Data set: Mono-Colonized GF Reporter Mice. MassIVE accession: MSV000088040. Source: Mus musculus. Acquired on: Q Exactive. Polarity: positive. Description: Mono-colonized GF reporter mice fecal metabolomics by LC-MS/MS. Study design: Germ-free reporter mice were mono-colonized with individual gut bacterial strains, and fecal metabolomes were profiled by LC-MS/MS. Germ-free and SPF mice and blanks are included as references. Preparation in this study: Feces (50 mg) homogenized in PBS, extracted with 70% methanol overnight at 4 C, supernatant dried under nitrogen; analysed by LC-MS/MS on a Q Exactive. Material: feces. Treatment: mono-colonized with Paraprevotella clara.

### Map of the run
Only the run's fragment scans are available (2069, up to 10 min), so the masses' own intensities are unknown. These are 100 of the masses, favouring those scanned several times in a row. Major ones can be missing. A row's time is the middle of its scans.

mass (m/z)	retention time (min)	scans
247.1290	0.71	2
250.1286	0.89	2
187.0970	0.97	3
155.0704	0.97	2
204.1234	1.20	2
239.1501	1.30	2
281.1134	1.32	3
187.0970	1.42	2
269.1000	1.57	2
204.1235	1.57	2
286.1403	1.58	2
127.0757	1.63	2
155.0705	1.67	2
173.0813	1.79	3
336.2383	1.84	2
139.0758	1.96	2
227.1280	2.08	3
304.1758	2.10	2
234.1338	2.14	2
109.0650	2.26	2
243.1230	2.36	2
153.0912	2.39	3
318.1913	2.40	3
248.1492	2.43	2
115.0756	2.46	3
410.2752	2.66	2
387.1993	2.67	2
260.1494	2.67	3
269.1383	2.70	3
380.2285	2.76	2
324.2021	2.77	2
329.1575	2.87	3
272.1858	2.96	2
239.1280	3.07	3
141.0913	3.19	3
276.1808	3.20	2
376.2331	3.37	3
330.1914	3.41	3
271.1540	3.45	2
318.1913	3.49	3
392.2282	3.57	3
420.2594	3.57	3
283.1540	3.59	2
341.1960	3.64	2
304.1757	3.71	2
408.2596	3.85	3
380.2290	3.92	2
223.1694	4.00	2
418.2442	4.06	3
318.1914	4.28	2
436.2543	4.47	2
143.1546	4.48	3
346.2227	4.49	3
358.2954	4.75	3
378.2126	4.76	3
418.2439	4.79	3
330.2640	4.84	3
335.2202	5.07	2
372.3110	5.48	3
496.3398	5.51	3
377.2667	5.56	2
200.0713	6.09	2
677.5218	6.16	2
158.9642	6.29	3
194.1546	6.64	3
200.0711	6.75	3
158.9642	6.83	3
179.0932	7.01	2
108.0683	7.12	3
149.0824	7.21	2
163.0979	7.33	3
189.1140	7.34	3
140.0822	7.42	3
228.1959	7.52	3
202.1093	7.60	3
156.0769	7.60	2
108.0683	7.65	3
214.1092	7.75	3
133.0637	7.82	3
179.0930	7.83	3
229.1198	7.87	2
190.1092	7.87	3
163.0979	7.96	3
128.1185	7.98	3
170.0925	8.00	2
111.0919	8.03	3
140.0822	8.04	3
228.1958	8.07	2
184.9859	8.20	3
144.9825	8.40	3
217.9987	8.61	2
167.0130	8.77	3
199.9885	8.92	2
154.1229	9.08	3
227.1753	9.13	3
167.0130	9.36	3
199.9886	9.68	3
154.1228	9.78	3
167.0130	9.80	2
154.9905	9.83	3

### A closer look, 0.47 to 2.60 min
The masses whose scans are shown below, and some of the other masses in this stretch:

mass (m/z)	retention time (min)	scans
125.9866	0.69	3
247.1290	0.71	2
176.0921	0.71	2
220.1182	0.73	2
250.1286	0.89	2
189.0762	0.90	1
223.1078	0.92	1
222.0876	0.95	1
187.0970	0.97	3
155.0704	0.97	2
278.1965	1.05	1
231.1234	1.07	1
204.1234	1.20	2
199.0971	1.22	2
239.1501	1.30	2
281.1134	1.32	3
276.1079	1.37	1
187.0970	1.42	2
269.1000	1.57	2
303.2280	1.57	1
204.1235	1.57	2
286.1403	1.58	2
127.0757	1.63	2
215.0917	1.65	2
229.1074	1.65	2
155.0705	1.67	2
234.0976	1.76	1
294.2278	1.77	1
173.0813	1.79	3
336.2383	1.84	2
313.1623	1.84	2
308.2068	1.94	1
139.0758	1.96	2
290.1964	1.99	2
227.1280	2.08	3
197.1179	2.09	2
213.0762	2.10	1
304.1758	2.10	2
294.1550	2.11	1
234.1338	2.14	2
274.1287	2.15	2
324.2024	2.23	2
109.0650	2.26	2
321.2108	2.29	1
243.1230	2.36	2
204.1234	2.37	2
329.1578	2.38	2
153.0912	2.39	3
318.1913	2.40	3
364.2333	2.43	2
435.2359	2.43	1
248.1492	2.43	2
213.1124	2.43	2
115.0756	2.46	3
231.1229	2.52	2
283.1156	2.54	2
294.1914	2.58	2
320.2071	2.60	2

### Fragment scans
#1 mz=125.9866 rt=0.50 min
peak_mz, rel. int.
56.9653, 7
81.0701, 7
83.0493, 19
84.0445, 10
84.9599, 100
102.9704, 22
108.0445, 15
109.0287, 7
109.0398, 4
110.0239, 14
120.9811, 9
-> Likely calcium adduct ion: CaC3H4NO2+. (p = 0.65)

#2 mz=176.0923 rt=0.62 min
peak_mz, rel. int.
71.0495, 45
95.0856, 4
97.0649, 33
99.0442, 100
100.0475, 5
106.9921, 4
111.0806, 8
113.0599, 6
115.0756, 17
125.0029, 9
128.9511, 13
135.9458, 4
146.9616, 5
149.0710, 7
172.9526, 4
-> Likely formula C7H10O4 ([M+NH4]+, ion C7H14NO4+). (p = 0.98).
Peak assignments: 71.0495 C4H7O+; 97.0649 C6H9O+; 99.0442 C5H7O2+; 113.0599 C6H9O2+; 115.0756 C6H11O2+

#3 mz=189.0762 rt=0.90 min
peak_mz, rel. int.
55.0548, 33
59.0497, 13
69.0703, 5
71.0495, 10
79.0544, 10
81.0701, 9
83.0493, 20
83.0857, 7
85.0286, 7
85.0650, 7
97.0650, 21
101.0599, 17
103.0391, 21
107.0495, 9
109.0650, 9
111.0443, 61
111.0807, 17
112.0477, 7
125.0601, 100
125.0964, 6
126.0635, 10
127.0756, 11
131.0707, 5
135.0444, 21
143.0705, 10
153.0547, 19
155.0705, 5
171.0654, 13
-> Composition C8H13O5+; not identified further. (p = 0.96).
Peak assignments: 55.0548 C4H7+; 59.0497 C3H7O+; 69.0703 C5H9+; 71.0495 C4H7O+; 79.0544 C6H7+; 81.0701 C6H9+; 83.0493 C5H7O+; 83.0857 C6H11+; 85.0286 C4H5O2+; 85.0650 C5H9O+; 97.0650 C6H9O+; 101.0599 C5H9O2+; 103.0391 C4H7O3+; 107.0495 C7H7O+; 109.0650 C7H9O+; 111.0443 C6H7O2+; 111.0807 C7H11O+; 125.0601 C7H9O2+; 127.0756 C7H11O2+; 131.0707 C6H11O3+; 135.0444 C8H7O2+; 143.0705 C7H11O3+; 153.0547 C8H9O3+; 171.0654 C8H11O4+

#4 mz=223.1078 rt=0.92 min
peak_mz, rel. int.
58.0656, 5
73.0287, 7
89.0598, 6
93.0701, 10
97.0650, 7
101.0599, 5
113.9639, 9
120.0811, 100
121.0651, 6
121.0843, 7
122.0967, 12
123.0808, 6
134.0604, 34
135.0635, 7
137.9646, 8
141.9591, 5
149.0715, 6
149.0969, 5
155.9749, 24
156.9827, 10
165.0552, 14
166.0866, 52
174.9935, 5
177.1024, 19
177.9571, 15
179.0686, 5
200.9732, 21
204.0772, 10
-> Level 3: C11H14N2O3 | [M+H]+ | Glycyl-L-phenylalanine or isomer | NCC(=O)NC(Cc1ccccc1)C(=O)O. Class: Organic acids and derivatives / Carboxylic acids and derivatives.
Peak assignments: 58.0656 C3H8N+; 93.0701 C7H9+; 101.0599 C5H9O2+; 120.0811 C8H10N+; 121.0651 C8H9O+; 122.0967 C8H12N+; 134.0604 C8H8NO+; 165.0552 C9H9O3+; 166.0866 C9H12NO2+; 177.1024 C10H13N2O+

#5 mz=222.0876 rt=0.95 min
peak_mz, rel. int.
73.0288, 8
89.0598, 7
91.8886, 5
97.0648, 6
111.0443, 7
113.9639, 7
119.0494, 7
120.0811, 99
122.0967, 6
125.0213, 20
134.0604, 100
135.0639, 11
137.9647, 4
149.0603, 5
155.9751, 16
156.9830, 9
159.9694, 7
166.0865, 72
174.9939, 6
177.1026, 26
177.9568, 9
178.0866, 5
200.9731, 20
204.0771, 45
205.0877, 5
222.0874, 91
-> Best ion formula, uncertain: C10H12N3O3+. (p = 0.57).
Peak assignments: 73.0288 C3H5O2+; 89.0598 C4H9O2+; 97.0648 C6H9O+; 111.0443 C6H7O2+; 119.0494 C8H7O+; 120.0811 C8H10N+; 122.0967 C8H12N+; 125.0213 C4H3N3O2+•; 134.0604 C8H8NO+; 149.0603 C9H9O2+; 166.0865 C9H12NO2+; 204.0771 C10H10N3O2+; 222.0874 precursor

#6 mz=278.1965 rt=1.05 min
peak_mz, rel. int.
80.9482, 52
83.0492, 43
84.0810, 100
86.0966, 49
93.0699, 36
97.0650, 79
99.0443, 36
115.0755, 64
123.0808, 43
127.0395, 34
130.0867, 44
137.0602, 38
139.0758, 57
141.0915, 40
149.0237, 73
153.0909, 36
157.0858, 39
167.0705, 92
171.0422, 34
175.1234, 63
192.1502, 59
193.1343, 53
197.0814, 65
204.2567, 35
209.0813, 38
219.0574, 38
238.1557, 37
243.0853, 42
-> Best ion formula, uncertain: C13H28NO5+.

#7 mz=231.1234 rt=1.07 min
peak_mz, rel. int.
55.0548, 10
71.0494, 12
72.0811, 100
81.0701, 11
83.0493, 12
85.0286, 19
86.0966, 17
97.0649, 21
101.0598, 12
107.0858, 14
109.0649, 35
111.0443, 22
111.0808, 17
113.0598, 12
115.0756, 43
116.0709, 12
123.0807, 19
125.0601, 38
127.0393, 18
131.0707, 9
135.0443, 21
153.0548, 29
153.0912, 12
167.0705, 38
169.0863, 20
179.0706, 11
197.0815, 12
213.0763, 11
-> Small ions: 169.0863 C9H13O3+, 131.0707 C6H11O3+, 127.0393 C6H7O3+, 125.0601 C7H9O2+, 115.0756 C6H11O2+, 113.0598 C6H9O2+, 111.0808 C7H11O+, 111.0443 C6H7O2+, 109.0649 C7H9O+, 107.0858 C8H11+, 101.0598 C5H9O2+, 97.0649 C6H9O+, 86.0966 C5H12N+, 85.0286 C4H5O2+, 83.0493 C5H7O+, 81.0701 C6H9+, 72.0811 C4H10N+, 71.0494 C4H7O+, 55.0548 C4H7+. Commonly read as 86.0966 (leucine or isoleucine immonium), though other structures fit.

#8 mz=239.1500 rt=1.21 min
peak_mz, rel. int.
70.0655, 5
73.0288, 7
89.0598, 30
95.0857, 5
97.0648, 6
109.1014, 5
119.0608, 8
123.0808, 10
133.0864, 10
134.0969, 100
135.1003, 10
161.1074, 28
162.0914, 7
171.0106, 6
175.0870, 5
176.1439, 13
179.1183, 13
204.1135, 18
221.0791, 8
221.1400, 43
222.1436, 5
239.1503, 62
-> Best ion formula, uncertain: C10H23O6+. A better scan would help confirm this.

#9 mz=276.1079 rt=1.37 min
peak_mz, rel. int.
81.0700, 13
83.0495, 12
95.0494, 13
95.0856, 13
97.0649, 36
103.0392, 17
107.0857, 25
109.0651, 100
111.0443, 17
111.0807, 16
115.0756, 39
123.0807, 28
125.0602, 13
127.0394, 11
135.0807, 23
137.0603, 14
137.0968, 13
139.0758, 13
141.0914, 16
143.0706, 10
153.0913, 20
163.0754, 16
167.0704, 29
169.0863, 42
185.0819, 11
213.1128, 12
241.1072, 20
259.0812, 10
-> Composition C11H18NO7+; not identified further. (p = 0.99).
Peak assignments: 81.0700 C6H9+; 83.0495 C5H7O+; 95.0494 C6H7O+; 95.0856 C7H11+; 97.0649 C6H9O+; 103.0392 C4H7O3+; 107.0857 C8H11+; 109.0651 C7H9O+; 111.0443 C6H7O2+; 111.0807 C7H11O+; 115.0756 C6H11O2+; 125.0602 C7H9O2+; 127.0394 C6H7O3+; 135.0807 C9H11O+; 137.0603 C8H9O2+; 139.0758 C8H11O2+; 141.0914 C8H13O2+; 143.0706 C7H11O3+; 153.0913 C9H13O2+; 163.0754 C10H11O2+; 167.0704 C9H11O3+; 169.0863 C9H13O3+; 185.0819 C9H13O4+; 259.0812 C11H15O7+

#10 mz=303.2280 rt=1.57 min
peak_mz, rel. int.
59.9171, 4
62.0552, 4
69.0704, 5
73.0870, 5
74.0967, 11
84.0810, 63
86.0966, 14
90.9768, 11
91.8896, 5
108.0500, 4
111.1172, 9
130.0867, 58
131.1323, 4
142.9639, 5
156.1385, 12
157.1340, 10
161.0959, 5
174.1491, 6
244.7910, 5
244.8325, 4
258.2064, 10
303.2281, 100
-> Likely formula C15H30N2O4 ([M+H]+, ion C15H31N2O4+). (p = 0.87). Class: Carboxylic acids and derivatives.
Chance of each structure for C15H30N2O4 [M+H]+: CCCCCCC(O)CC(=O)NC(CCCCN)C(=O)O (in silico): 0.14; 3-hydroxydecanoyl ornithine, CCCCCCCC(O)CC(=O)NC(CCCN)C(=O)O: 0.11; other: 0.75
Peak assignments: 69.0704 C5H9+; 74.0967 C4H12N+; 84.0810 C5H10N+; 86.0966 C5H12N+; 111.1172 C8H15+; 130.0867 C6H12NO2+; 156.1385 C9H18NO+; 157.1340 C8H17N2O+; 161.0959 C11H13O+; 174.1491 C9H20NO2+; 258.2064 C14H28NO3+; 303.2281 precursor

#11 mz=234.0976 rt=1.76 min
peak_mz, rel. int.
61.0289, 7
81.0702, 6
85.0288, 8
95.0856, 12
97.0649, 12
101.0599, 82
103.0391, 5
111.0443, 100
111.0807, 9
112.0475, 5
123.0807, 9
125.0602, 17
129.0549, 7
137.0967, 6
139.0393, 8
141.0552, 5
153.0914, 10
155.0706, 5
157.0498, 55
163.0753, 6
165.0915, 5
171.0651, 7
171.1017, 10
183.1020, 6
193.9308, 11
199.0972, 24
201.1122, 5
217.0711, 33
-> Likely formula C9H12O6 ([M+NH4]+, ion C9H16NO6+). (p = 0.97).
Peak assignments: 61.0289 C2H5O2+; 81.0702 C6H9+; 85.0288 C4H5O2+; 95.0856 C7H11+; 97.0649 C6H9O+; 101.0599 C5H9O2+; 103.0391 C4H7O3+; 111.0443 C6H7O2+; 111.0807 C7H11O+; 125.0602 C7H9O2+; 129.0549 C6H9O3+; 139.0393 C7H7O3+; 141.0552 C7H9O3+; 155.0706 C8H11O3+; 157.0498 C7H9O4+; 171.0651 C8H11O4+; 217.0711 C9H13O6+

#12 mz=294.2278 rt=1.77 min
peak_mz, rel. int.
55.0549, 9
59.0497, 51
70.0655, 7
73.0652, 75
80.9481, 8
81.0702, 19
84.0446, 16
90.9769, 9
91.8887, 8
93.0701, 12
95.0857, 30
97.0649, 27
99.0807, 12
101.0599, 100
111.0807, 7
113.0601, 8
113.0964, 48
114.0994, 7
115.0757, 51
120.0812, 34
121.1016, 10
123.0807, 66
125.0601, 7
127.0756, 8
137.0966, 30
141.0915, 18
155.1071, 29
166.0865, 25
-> Composition C14H32NO5+; not identified further. (p = 0.96).
Peak assignments: 55.0549 C4H7+; 59.0497 C3H7O+; 73.0652 C4H9O+; 81.0702 C6H9+; 93.0701 C7H9+; 95.0857 C7H11+; 97.0649 C6H9O+; 99.0807 C6H11O+; 101.0599 C5H9O2+; 111.0807 C7H11O+; 113.0601 C6H9O2+; 113.0964 C7H13O+; 115.0757 C6H11O2+; 125.0601 C7H9O2+; 127.0756 C7H11O2+; 141.0915 C8H13O2+; 155.1071 C9H15O2+

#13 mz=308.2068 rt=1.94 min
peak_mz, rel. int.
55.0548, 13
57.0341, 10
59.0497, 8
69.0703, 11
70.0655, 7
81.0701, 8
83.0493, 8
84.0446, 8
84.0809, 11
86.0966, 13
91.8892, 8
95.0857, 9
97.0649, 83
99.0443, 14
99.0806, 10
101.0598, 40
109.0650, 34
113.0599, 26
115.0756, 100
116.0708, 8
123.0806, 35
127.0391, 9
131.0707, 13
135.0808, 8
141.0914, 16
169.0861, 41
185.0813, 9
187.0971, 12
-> Likely formula C14H26O6 ([M+NH4]+, ion C14H30NO6+). (p = 0.84).
Peak assignments: 55.0548 C4H7+; 57.0341 C3H5O+; 59.0497 C3H7O+; 69.0703 C5H9+; 81.0701 C6H9+; 83.0493 C5H7O+; 95.0857 C7H11+; 97.0649 C6H9O+; 99.0443 C5H7O2+; 99.0806 C6H11O+; 101.0598 C5H9O2+; 109.0650 C7H9O+; 113.0599 C6H9O2+; 115.0756 C6H11O2+; 127.0391 C6H7O3+; 131.0707 C6H11O3+; 135.0808 C9H11O+; 141.0914 C8H13O2+; 169.0861 C9H13O3+

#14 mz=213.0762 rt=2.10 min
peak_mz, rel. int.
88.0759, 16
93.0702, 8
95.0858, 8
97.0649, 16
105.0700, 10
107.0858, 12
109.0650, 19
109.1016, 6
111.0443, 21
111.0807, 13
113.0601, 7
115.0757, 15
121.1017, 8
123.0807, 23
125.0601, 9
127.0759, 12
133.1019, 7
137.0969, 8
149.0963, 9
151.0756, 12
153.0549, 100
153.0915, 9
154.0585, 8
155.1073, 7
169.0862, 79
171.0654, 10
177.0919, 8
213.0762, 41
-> Likely formula C10H12O5 ([M+H]+, ion C10H13O5+). (p = 1.00).
Chance of each structure for C10H12O5 [M+H]+: Asperlin, CC(=O)OC1C=CC(=O)OC1C1OC1C: 0.14; other: 0.86
Peak assignments: 93.0702 C7H9+; 95.0858 C7H11+; 97.0649 C6H9O+; 105.0700 C8H9+; 107.0858 C8H11+; 109.0650 C7H9O+; 111.0443 C6H7O2+; 111.0807 C7H11O+; 113.0601 C6H9O2+; 115.0757 C6H11O2+; 125.0601 C7H9O2+; 127.0759 C7H11O2+; 151.0756 C9H11O2+; 153.0549 C8H9O3+; 169.0862 C9H13O3+; 171.0654 C8H11O4+; 213.0762 precursor

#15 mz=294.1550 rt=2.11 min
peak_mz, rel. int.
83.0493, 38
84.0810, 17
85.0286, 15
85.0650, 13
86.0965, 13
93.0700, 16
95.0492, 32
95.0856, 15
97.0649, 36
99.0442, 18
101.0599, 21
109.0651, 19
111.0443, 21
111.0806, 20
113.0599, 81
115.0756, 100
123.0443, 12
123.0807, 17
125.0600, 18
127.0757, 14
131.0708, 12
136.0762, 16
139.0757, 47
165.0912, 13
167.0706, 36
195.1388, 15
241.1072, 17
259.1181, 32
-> Composition C12H24NO7+; not identified further. (p = 1.00).
Peak assignments: 83.0493 C5H7O+; 85.0286 C4H5O2+; 85.0650 C5H9O+; 93.0700 C7H9+; 95.0492 C6H7O+; 95.0856 C7H11+; 97.0649 C6H9O+; 99.0442 C5H7O2+; 101.0599 C5H9O2+; 109.0651 C7H9O+; 111.0443 C6H7O2+; 111.0806 C7H11O+; 113.0599 C6H9O2+; 115.0756 C6H11O2+; 123.0443 C7H7O2+; 125.0600 C7H9O2+; 127.0757 C7H11O2+; 131.0708 C6H11O3+; 139.0757 C8H11O2+; 165.0912 C10H13O2+; 167.0706 C9H11O3+; 241.1072 C12H17O5+; 259.1181 C12H19O6+

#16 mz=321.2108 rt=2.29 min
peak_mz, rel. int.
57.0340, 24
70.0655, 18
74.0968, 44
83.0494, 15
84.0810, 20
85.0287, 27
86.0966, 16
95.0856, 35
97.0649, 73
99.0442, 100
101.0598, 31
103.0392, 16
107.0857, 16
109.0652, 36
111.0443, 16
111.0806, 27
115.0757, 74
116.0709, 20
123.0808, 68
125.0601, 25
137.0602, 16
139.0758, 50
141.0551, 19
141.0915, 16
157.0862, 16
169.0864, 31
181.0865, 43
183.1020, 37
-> Small ions: 116.0709 C5H10NO2+, 115.0757 C6H11O2+, 111.0806 C7H11O+, 111.0443 C6H7O2+, 109.0652 C7H9O+, 107.0857 C8H11+, 103.0392 C4H7O3+, 101.0598 C5H9O2+, 99.0442 C5H7O2+, 97.0649 C6H9O+, 95.0856 C7H11+, 86.0966 C5H12N+, 85.0287 C4H5O2+, 84.0810 C5H10N+, 83.0494 C5H7O+, 74.0968 C4H12N+, 70.0655 C4H8N+, 57.0340 C3H5O+. Commonly read as 86.0966 (leucine or isoleucine immonium), 84.0810 (lysine or pipecolate immonium), 70.0655 (proline immonium), though other structures fit.

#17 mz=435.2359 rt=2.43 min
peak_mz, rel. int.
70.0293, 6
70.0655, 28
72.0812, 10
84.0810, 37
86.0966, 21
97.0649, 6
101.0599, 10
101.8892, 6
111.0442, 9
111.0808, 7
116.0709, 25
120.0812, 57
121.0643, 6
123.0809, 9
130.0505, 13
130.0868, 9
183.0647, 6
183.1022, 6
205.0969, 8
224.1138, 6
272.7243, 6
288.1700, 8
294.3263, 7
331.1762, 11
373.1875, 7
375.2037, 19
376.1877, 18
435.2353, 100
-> Small ions: 130.0868 C6H12NO2+, 130.0505 C5H8NO3+, 120.0812 C8H10N+, 116.0709 C5H10NO2+, 111.0808 C7H11O+, 111.0442 C6H7O2+, 101.0599 C5H9O2+, 97.0649 C6H9O+, 86.0966 C5H12N+, 84.0810 C5H10N+, 72.0812 C4H10N+, 70.0655 C4H8N+, 70.0293 C3H4NO+. Commonly read as 120.0812 (phenylalanine immonium), 86.0966 (leucine or isoleucine immonium), 84.0810 (lysine or pipecolate immonium), though other structures fit.

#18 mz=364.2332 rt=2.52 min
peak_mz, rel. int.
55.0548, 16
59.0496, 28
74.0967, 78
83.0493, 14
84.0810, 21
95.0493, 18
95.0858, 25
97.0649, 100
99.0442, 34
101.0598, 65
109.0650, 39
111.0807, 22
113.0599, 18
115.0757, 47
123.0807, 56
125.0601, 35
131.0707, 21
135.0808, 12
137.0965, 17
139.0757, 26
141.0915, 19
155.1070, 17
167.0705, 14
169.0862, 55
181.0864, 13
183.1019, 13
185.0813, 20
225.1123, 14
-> Composition C17H34NO7+; not identified further. (p = 0.96).
Peak assignments: 55.0548 C4H7+; 59.0496 C3H7O+; 83.0493 C5H7O+; 95.0493 C6H7O+; 95.0858 C7H11+; 97.0649 C6H9O+; 99.0442 C5H7O2+; 101.0598 C5H9O2+; 109.0650 C7H9O+; 111.0807 C7H11O+; 113.0599 C6H9O2+; 115.0757 C6H11O2+; 125.0601 C7H9O2+; 131.0707 C6H11O3+; 135.0808 C9H11O+; 139.0757 C8H11O2+; 141.0915 C8H13O2+; 155.1070 C9H15O2+; 167.0705 C9H11O3+; 169.0862 C9H13O3+; 181.0864 C10H13O3+; 183.1019 C10H15O3+; 185.0813 C9H13O4+

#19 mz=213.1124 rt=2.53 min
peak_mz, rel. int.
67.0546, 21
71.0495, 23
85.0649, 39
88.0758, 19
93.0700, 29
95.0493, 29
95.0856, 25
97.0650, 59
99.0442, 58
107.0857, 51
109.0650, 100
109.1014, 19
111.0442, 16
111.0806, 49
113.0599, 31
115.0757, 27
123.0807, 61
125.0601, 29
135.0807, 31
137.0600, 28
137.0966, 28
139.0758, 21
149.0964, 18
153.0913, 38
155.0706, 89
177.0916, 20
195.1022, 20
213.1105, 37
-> Composition C11H17O4+; not identified further. (p = 0.98).
Peak assignments: 67.0546 C5H7+; 71.0495 C4H7O+; 85.0649 C5H9O+; 93.0700 C7H9+; 95.0493 C6H7O+; 95.0856 C7H11+; 97.0650 C6H9O+; 99.0442 C5H7O2+; 107.0857 C8H11+; 109.0650 C7H9O+; 109.1014 C8H13+; 111.0442 C6H7O2+; 111.0806 C7H11O+; 113.0599 C6H9O2+; 115.0757 C6H11O2+; 125.0601 C7H9O2+; 135.0807 C9H11O+; 137.0600 C8H9O2+; 139.0758 C8H11O2+; 149.0964 C10H13O+; 153.0913 C9H13O2+; 155.0706 C8H11O3+; 177.0916 C11H13O2+; 195.1022 C11H15O3+; 213.1105 precursor

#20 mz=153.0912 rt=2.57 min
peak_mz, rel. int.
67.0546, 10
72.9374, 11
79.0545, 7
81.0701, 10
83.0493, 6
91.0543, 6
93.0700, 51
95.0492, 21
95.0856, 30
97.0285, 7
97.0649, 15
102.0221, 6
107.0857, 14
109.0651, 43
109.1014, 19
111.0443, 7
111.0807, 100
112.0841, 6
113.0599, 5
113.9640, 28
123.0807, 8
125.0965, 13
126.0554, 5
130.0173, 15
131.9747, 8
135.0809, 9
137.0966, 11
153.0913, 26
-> Composition C9H13O2+; not identified further. (p = 1.00).
Peak assignments: 67.0546 C5H7+; 79.0545 C6H7+; 81.0701 C6H9+; 83.0493 C5H7O+; 91.0543 C7H7+; 93.0700 C7H9+; 95.0492 C6H7O+; 95.0856 C7H11+; 97.0285 C5H5O2+; 97.0649 C6H9O+; 107.0857 C8H11+; 109.0651 C7H9O+; 109.1014 C8H13+; 111.0443 C6H7O2+; 111.0807 C7H11O+; 113.0599 C6H9O2+; 125.0965 C8H13O+; 135.0809 C9H11O+; 153.0913 precursor

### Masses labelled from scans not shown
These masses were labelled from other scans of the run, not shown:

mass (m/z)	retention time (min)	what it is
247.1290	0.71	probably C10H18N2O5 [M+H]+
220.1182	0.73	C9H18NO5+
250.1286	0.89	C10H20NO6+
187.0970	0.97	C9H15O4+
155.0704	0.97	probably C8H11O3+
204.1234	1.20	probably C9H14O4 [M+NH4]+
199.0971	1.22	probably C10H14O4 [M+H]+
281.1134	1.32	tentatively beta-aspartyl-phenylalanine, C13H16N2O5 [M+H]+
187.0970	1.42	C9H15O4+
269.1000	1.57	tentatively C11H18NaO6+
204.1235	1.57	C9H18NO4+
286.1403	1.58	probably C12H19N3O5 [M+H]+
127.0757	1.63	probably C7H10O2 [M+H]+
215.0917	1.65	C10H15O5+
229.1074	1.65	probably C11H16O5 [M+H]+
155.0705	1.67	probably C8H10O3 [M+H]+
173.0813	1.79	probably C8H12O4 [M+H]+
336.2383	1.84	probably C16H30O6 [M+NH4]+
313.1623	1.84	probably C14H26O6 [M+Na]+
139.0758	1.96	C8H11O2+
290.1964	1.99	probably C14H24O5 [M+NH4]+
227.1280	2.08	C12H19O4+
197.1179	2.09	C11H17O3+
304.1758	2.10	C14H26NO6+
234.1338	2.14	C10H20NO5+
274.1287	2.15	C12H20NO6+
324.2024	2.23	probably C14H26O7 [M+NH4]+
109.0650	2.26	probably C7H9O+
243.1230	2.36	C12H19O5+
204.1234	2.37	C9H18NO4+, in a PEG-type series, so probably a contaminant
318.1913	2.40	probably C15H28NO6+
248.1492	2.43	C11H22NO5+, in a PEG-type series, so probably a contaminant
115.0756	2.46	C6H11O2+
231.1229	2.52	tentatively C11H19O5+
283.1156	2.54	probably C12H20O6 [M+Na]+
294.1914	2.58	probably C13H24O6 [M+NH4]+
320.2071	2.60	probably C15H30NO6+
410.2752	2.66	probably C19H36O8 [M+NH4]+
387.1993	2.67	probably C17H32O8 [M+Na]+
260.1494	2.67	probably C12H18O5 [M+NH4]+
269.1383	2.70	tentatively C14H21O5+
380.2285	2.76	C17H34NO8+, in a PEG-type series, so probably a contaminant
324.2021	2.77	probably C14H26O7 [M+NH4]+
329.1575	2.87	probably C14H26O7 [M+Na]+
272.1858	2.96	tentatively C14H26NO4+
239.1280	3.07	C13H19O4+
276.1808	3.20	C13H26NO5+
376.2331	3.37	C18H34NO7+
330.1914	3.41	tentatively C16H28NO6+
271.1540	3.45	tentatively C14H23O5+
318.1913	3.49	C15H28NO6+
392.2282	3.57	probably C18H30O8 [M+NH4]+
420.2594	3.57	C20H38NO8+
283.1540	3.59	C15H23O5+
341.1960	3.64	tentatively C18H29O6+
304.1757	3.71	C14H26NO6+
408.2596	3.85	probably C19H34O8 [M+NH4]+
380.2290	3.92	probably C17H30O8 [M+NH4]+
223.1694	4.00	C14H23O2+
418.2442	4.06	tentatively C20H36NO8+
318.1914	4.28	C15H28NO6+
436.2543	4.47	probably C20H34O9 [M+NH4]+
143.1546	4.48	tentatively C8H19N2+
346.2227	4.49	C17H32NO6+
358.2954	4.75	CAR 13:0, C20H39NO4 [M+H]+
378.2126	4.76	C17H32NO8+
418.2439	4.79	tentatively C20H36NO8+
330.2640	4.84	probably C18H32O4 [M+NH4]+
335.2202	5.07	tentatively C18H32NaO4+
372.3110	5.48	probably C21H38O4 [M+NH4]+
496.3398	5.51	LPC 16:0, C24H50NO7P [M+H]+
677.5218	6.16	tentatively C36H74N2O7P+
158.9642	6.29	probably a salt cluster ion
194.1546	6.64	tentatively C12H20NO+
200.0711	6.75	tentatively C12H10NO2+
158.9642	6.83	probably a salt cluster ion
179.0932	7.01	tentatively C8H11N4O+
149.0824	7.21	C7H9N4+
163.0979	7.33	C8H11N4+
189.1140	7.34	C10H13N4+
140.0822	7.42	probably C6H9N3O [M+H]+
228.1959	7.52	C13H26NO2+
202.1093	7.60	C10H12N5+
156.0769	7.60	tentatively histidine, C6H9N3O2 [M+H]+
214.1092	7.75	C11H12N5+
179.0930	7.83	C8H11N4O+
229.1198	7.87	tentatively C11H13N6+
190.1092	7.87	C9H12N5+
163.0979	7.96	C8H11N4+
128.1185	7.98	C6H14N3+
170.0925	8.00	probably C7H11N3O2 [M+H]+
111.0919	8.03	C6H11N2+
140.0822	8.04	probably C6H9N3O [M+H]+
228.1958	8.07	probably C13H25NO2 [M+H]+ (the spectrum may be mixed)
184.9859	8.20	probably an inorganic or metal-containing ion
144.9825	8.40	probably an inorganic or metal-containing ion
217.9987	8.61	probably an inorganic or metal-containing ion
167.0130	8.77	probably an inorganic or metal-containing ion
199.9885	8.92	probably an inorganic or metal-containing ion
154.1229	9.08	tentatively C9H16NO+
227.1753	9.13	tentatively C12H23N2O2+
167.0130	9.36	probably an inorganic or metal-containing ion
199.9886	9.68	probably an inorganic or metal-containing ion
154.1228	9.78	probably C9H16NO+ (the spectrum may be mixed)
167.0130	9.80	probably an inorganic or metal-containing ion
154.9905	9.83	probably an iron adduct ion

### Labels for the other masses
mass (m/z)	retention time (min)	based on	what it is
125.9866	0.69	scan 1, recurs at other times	probably a calcium adduct ion (perhaps background, or a peak's tail)
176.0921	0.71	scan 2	probably C7H10O4 [M+NH4]+
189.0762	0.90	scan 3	C8H13O5+
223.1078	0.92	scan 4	tentatively Glycyl-L-phenylalanine or an isomer, C11H14N2O3 [M+H]+
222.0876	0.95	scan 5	tentatively C10H12N3O3+
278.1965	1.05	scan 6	tentatively C13H28NO5+
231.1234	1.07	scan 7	no label
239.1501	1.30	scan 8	tentatively C10H23O6+
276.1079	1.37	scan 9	C11H18NO7+
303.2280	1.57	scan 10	probably C15H30N2O4 [M+H]+
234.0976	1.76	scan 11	probably C9H12O6 [M+NH4]+
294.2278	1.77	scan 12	C14H32NO5+
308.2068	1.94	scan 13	probably C14H26O6 [M+NH4]+
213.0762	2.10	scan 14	probably C10H12O5 [M+H]+
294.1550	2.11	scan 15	C12H24NO7+
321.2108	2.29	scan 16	no label
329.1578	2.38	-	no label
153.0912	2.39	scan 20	C9H13O2+
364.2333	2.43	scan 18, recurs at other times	C17H34NO7+ (perhaps background, or a peak's tail)
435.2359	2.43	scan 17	no label
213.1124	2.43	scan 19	C11H17O4+
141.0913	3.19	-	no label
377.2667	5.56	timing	probably [M+Na]+ of the molecule that gives 372.3110 (C21H38O4)
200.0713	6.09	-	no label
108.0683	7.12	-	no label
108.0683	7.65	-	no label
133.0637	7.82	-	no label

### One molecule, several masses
- At 5.48 min, 2 masses probably come from one molecule, C21H38O4: 372.3110 [M+NH4]+ and 377.2667 [M+Na]+.